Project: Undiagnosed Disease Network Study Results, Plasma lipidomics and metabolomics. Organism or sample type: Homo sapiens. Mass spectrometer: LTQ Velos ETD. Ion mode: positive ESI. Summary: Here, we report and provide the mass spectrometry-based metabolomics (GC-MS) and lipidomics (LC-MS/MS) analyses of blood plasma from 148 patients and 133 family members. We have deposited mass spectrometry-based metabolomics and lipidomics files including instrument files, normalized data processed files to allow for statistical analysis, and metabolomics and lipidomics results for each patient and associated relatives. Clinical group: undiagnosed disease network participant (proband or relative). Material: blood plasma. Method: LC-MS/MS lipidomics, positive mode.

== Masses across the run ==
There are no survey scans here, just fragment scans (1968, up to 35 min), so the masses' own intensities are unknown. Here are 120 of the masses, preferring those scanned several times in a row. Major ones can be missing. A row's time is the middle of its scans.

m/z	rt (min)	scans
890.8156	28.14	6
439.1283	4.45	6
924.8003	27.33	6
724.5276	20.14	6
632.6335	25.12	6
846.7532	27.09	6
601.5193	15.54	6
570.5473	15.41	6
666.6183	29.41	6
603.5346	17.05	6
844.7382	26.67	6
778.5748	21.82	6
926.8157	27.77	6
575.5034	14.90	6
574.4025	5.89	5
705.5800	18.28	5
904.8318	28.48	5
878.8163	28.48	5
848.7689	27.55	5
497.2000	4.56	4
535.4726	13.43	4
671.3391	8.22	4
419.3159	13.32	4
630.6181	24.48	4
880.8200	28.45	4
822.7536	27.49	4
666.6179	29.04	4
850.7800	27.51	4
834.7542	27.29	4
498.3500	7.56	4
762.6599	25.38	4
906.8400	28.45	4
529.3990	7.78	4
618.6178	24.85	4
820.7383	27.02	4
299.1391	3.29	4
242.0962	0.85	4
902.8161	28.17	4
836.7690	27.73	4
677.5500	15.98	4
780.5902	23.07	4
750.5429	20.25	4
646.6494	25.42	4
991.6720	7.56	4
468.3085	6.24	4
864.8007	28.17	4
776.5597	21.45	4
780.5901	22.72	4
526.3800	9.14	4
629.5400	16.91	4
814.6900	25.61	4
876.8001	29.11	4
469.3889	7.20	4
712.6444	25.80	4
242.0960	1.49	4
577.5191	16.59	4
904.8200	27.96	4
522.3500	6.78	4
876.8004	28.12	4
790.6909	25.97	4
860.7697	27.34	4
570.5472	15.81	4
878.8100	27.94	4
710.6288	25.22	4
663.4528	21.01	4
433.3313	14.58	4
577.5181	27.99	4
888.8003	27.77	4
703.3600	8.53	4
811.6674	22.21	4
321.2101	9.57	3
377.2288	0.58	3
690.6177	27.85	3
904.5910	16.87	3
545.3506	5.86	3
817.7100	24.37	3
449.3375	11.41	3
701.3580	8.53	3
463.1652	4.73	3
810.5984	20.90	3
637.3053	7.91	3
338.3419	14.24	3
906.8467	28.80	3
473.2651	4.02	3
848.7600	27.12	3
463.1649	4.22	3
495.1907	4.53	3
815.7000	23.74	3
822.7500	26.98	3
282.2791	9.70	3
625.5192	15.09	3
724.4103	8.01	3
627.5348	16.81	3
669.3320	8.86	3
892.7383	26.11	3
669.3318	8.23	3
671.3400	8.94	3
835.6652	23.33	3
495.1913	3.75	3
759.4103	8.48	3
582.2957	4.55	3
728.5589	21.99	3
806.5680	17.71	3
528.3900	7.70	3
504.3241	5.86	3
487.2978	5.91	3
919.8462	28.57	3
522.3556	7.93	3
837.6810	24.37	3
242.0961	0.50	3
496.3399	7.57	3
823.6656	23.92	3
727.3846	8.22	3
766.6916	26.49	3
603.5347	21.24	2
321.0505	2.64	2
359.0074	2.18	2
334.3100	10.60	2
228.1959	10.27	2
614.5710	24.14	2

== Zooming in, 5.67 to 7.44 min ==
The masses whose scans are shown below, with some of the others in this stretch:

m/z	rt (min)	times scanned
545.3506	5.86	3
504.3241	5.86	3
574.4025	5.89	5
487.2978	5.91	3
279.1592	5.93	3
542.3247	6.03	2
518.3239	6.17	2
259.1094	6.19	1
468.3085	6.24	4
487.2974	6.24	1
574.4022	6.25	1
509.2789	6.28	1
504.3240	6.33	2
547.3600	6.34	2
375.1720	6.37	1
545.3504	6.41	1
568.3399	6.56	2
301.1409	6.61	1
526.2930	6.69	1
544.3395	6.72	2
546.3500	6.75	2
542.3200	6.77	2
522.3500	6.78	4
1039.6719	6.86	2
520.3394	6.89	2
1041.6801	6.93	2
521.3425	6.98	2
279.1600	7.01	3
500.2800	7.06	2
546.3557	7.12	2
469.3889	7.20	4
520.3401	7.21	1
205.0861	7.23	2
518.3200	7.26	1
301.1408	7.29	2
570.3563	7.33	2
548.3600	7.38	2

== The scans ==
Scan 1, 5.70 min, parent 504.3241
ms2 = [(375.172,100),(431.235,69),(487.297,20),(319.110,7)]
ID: Ion formula probably C29H47NO4P+. Confidence 0.59.
Structure candidates for C29H43O4P [M+NH4]+, most likely first: CC(C)(C)c1cc2c(c(C(C)(C)C)c1)OP(=O)(O)Oc1c(cc(C(C)(C)C)cc1C(C)(C)C)C2 0.47; something else 0.53
Fragment ions: 487.297 = C29H44O4P+ loss of NH3; 431.235 = C25H36O4P+ loss of C4H11N; 375.172 = C21H28O4P+; 319.110 = C17H20O4P+

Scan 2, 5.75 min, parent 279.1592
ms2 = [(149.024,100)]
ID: [M+H]+ of C16H22O4; a weak lead is Dibutyl phthalate, CCCCOC(=O)c1ccccc1C(=O)OCCCC or something close to it. Confidence 0.52.
Fragment ions: 149.024 = C8H5O3+

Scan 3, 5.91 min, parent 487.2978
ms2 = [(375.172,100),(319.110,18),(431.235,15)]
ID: Tentatively CC(C)(C)c1cc2c(c(C(C)(C)C)c1)OP(=O)(O)Oc1c(cc(C(C)(C)C)cc1C(C)(C)C)C2 (C29H43O4P, [M+H]+). Confidence 0.54.
Structure candidates for C29H43O4P [M+H]+, most likely first: CC(C)(C)c1cc2c(c(C(C)(C)C)c1)OP(=O)(O)Oc1c(cc(C(C)(C)C)cc1C(C)(C)C)C2 0.54; CC(C)(C)c1ccc2c(C(C)(C)C)c1Cc1c(C(C)(C)C)ccc(c1C(C)(C)C)OP(=O)(O)O2 0.04; COP1(=O)Oc2c(cc(C(C)(C)C)cc2C(C)(C)C)-c2cc(C(C)(C)C)cc(C(C)(C)C)c2O1 0.04; CC(C)(C)c1cc2c(c(C(C)(C)C)c1)Cc1c(cc(C(C)(C)C)cc1C(C)(C)C)OP(=O)(O)O2 0.04; something else 0.34
Fragment ions: 431.235 = C25H36O4P+ loss of C4H8; 375.172 = C21H28O4P+; 319.110 = C17H20O4P+

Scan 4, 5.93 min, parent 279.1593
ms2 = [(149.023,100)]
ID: [M+H]+ of C16H22O4; a weak lead is Dibutyl phthalate, CCCCOC(=O)c1ccccc1C(=O)OCCCC or something close to it. Confidence 0.52.
Fragment ions: 149.023 = C8H5O3+

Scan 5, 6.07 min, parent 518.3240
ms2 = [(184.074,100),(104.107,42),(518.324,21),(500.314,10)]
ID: lysophosphatidylcholine; LPC 18:3; C26H48NO7P; [M+H]+.
Fragment ions: 518.324 = C26H49NO7P+ (precursor); 500.314 = C26H47NO6P+ loss of H2O; 184.074 = C5H15NO4P+; 104.107 = C5H14NO+

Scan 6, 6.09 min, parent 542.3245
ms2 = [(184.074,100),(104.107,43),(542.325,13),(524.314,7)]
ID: LPC 20:5, C28H48NO7P, [M+H]+; lysophosphatidylcholine by its class-specific fragments.
Fragment ions: 542.325 = C28H49NO7P+ (precursor); 524.314 = C28H47NO6P+ loss of H2O; 184.074 = C5H15NO4P+; 104.107 = C5H14NO+

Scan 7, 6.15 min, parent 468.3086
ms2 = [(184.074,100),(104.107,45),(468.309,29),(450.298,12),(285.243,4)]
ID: [M+H]+ of LPC 14:0, C22H46NO7P (rule-based lipid annotation).
Fragment ions: 468.309 = C22H47NO7P+ (precursor); 450.298 = C22H45NO6P+ loss of H2O; 285.243 = C17H33O3+; 184.074 = C5H15NO4P+; 104.107 = C5H14NO+

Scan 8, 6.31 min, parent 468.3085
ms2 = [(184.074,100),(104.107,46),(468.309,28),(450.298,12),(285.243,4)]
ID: LPC 14:0, C22H46NO7P, [M+H]+; lysophosphatidylcholine by its class-specific fragments.
Fragment ions: 468.309 = C22H47NO7P+ (precursor); 450.298 = C22H45NO6P+ loss of H2O; 285.243 = C17H33O3+; 184.074 = C5H15NO4P+; 104.107 = C5H14NO+

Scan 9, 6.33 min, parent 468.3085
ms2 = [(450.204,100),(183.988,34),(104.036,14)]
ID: Ion formula probably C22H47NO7P+. A better scan would help confirm this. Some main peaks are unassigned, so the spectrum may be mixed.

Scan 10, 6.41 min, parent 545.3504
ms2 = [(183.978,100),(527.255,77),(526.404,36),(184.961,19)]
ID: Ion formula probably C31H50N2O4P+. This ion alone may not settle the call. Some main peaks are unassigned, so the spectrum may be mixed.

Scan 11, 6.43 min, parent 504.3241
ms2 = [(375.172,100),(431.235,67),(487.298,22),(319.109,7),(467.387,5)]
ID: Ion formula probably C29H47NO4P+. Confidence 0.59.
Structure candidates for C29H43O4P [M+NH4]+, most likely first: CC(C)(C)c1cc2c(c(C(C)(C)C)c1)OP(=O)(O)Oc1c(cc(C(C)(C)C)cc1C(C)(C)C)C2 0.47; something else 0.53
Fragment ions: 487.298 = C29H44O4P+ loss of NH3; 431.235 = C25H36O4P+ loss of C4H11N; 375.172 = C21H28O4P+; 319.109 = C17H20O4P+

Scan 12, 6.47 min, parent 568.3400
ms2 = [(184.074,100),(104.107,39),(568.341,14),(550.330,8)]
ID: Level 3: LPC 22:6 | C30H50NO7P | [M+H]+.
Fragment ions: 568.341 = C30H51NO7P+ (precursor); 550.330 = C30H49NO6P+ loss of H2O; 184.074 = C5H15NO4P+; 104.107 = C5H14NO+

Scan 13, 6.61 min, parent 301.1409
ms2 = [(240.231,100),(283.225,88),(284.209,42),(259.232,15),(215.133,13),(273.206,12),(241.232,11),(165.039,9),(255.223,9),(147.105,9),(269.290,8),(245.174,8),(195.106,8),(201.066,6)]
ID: The ion is C16H22NaO4+. This ion alone may not settle the call. Some main peaks are unassigned, so the spectrum may be mixed.

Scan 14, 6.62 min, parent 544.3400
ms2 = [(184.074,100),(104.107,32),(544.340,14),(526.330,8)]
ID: lysophosphatidylcholine; LPC 20:4; C28H50NO7P; [M+H]+.
Fragment ions: 544.340 = C28H51NO7P+ (precursor); 526.330 = C28H49NO6P+ loss of H2O; 184.074 = C5H15NO4P+; 104.107 = C5H14NO+

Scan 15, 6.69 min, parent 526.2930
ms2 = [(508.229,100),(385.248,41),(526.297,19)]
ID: Ion formula probably C27H45NO7P+. A better scan would help confirm this. Some main peaks are unassigned, so the spectrum may be mixed.

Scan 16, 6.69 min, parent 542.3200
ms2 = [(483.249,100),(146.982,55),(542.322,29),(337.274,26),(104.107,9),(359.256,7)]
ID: Ion C26H50NNaO7P+, likely [M+Na]+ of C26H50NO7P; structure open. Confidence 0.96.
Fragment ions: 542.322 = C26H50NNaO7P+ (precursor); 483.249 = C23H41NaO7P+ loss of C3H9N; 359.256 = C21H36NaO3+; 337.274 = C21H37O3+; 146.982 = C2H5NaO4P+; 104.107 = C5H14NO+

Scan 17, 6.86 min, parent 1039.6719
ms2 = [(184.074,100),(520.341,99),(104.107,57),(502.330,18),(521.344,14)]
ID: Ion formula probably C52H101N2O14P2+. Confidence 0.84.
Fragment ions: 184.074 = C5H15NO4P+; 104.107 = C5H14NO+

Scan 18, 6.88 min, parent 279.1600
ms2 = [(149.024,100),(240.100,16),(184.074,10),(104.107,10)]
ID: Ion C16H23O4+, likely [M+H]+ of C16H22O4; structure open. Confidence 0.96. Likely class: Benzene and substituted derivatives.
Fragment ions: 149.024 = C8H5O3+

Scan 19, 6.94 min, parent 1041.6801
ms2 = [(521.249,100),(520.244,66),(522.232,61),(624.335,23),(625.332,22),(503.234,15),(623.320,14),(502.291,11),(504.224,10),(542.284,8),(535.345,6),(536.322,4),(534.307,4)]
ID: Ion formula probably C52H101N2O14P2+. The selected precursor is its M+2 isotope peak.

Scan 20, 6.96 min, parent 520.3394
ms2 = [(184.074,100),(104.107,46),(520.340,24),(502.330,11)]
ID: Fragments are those of a lysophosphatidylcholine. Mass fits LPC 18:2, C26H50NO7P, as [M+H]+. Double-bond position and branching are not determined.
Fragment ions: 520.340 = C26H51NO7P+ (precursor); 502.330 = C26H49NO6P+ loss of H2O; 184.074 = C5H15NO4P+; 104.107 = C5H14NO+

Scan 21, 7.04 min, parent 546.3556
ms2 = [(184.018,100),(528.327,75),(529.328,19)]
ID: The ion is C28H53NO7P+. A better scan would help confirm this. Some main peaks are unassigned, so the spectrum may be mixed.

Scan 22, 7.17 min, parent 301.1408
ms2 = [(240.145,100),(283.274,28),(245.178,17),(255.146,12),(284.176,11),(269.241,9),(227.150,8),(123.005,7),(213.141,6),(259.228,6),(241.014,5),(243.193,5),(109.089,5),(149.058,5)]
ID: The ion is C16H22NaO4+. This ion alone may not settle the call. Some main peaks are unassigned, so the spectrum may be mixed.

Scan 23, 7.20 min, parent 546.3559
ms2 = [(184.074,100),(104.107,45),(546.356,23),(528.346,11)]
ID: Fragments are those of a lysophosphatidylcholine. Mass fits LPC 20:3, C28H52NO7P, as [M+H]+.
Fragment ions: 546.356 = C28H53NO7P+ (precursor); 528.346 = C28H51NO6P+ loss of H2O; 184.074 = C5H15NO4P+; 104.107 = C5H14NO+

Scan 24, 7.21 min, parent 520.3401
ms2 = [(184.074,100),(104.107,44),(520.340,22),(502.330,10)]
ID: Fragments are those of a lysophosphatidylcholine. Mass fits LPC 18:2, C26H50NO7P, as [M+H]+.
Fragment ions: 520.340 = C26H51NO7P+ (precursor); 502.330 = C26H49NO6P+ loss of H2O; 184.074 = C5H15NO4P+; 104.107 = C5H14NO+

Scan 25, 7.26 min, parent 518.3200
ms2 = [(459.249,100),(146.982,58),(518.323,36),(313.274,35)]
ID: A weak lead: LPC 16:0, C24H50NO7P, [M+Na]+. Confidence 0.64.
Fragment ions: 518.323 = C24H50NNaO7P+ (precursor); 459.249 = C21H41NaO7P+ loss of C3H9N; 313.274 = C19H37O3+; 146.982 = C2H5NaO4P+

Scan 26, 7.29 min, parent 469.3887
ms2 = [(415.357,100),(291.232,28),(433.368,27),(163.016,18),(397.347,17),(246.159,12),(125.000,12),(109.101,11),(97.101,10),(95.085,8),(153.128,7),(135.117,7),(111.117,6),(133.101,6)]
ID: Ion formula probably C28H53O5+. Confidence 0.71.
Fragment ions: 433.368 = C28H49O3+ loss of 2 H2O; 415.357 = C28H47O2+ loss of 3 H2O; 397.347 = C28H45O+; 153.128 = C10H17O+; 135.117 = C10H15+; 133.101 = C10H13+; 111.117 = C8H15+; 109.101 = C8H13+; 97.101 = C7H13+; 95.085 = C7H11+

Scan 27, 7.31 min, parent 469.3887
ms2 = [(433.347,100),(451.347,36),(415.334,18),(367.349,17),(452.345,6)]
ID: Ion formula probably C28H53O5+. A better scan would help confirm this. Some main peaks are unassigned, so the spectrum may be mixed.

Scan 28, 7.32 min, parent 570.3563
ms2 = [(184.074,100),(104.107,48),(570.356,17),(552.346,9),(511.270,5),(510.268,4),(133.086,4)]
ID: LPC 22:5, C30H52NO7P, [M+H]+; lysophosphatidylcholine by its class-specific fragments.
Fragment ions: 570.356 = C30H53NO7P+ (precursor); 552.346 = C30H51NO6P+ loss of H2O; 184.074 = C5H15NO4P+; 104.107 = C5H14NO+

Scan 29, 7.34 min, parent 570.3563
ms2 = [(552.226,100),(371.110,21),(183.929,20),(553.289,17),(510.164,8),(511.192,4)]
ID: The ion is C30H53NO7P+. A better scan would help confirm this. Some main peaks are unassigned, so the spectrum may be mixed.

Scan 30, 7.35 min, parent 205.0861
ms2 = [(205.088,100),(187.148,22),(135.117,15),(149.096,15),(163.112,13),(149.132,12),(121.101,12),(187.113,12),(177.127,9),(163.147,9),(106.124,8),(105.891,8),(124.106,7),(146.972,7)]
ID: Ion formula probably C12H13O3+. A better scan would help confirm this.

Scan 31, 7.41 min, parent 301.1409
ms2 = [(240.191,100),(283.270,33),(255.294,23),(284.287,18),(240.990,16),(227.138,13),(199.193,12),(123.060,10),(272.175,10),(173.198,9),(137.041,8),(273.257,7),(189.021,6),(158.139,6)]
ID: The ion is C16H22NaO4+. This ion alone may not settle the call. Some main peaks are unassigned, so the spectrum may be mixed.

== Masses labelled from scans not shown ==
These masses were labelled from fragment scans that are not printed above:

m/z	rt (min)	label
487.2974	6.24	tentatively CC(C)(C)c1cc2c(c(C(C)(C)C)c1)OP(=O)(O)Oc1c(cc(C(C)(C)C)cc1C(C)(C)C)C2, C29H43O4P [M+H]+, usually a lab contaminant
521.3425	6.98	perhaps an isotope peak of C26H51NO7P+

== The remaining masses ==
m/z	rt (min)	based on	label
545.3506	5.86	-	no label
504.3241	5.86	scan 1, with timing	probably [M+NH4]+ of the molecule that gives 487.2978 (C29H43O4P), usually a lab contaminant
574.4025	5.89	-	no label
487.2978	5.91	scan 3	tentatively CC(C)(C)c1cc2c(c(C(C)(C)C)c1)OP(=O)(O)Oc1c(cc(C(C)(C)C)cc1C(C)(C)C)C2, C29H43O4P [M+H]+, usually a lab contaminant
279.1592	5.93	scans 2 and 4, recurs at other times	tentatively Dibutyl phthalate or an isomer, C16H22O4 [M+H]+, usually a lab contaminant (perhaps background, or a peak's tail)
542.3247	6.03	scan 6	LPC 20:5, C28H48NO7P [M+H]+
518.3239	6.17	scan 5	LPC 18:3, C26H48NO7P [M+H]+
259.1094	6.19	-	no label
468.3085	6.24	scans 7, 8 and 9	LPC 14:0, C22H46NO7P [M+H]+
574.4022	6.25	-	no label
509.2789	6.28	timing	probably [M+Na]+ of the molecule that gives 487.2974 (C29H43O4P), usually a lab contaminant
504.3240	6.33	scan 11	tentatively C29H47NO4P+
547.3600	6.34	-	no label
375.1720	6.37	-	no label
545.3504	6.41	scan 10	tentatively C31H50N2O4P+ (the spectrum may be mixed)
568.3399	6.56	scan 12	LPC 22:6, C30H50NO7P [M+H]+
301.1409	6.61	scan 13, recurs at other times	probably C16H22NaO4+ (the spectrum may be mixed) (perhaps background, or a peak's tail)
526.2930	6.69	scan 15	tentatively C27H45NO7P+ (the spectrum may be mixed)
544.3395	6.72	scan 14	LPC 20:4, C28H50NO7P [M+H]+
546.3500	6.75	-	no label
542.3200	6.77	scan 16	probably C26H50NO7P [M+Na]+
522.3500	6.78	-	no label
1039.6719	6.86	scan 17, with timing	probably [2M+H]+ of the molecule that gives 520.3394 (LPC 18:2)
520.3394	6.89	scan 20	LPC 18:2, C26H50NO7P [M+H]+
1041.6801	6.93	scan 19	perhaps an isotope peak of C52H101N2O14P2+
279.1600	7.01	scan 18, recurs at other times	probably C16H22O4 [M+H]+ (perhaps background, or a peak's tail)
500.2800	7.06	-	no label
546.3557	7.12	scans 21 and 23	LPC 20:3, C28H52NO7P [M+H]+
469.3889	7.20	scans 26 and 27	tentatively C28H53O5+
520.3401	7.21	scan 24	LPC 18:2, C26H50NO7P [M+H]+
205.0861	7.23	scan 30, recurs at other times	tentatively C12H13O3+ (perhaps background, or a peak's tail)
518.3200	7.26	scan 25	tentatively LPC 16:0, C24H50NO7P [M+Na]+
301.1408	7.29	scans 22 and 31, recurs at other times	probably C16H22NaO4+ (the spectrum may be mixed) (perhaps background, or a peak's tail)
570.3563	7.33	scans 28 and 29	LPC 22:5, C30H52NO7P [M+H]+
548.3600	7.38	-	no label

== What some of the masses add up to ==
- At 5.91 min, 2 masses probably come from one molecule, tentatively CC(C)(C)c1cc2c(c(C(C)(C)C)c1)OP(=O)(O)Oc1c(cc(C(C)(C)C)cc1C(C)(C)C)C2 (C29H43O4P), usually a lab contaminant: 487.2978 [M+H]+ and 504.3241 [M+NH4]+.
- At 6.24 min, 2 masses probably come from one molecule, tentatively CC(C)(C)c1cc2c(c(C(C)(C)C)c1)OP(=O)(O)Oc1c(cc(C(C)(C)C)cc1C(C)(C)C)C2 (C29H43O4P), usually a lab contaminant: 487.2974 [M+H]+ and 509.2789 [M+Na]+.
- At 6.89 min, 2 masses probably come from one molecule, LPC 18:2 (C26H50NO7P): 520.3394 [M+H]+ and 1039.6719 [2M+H]+.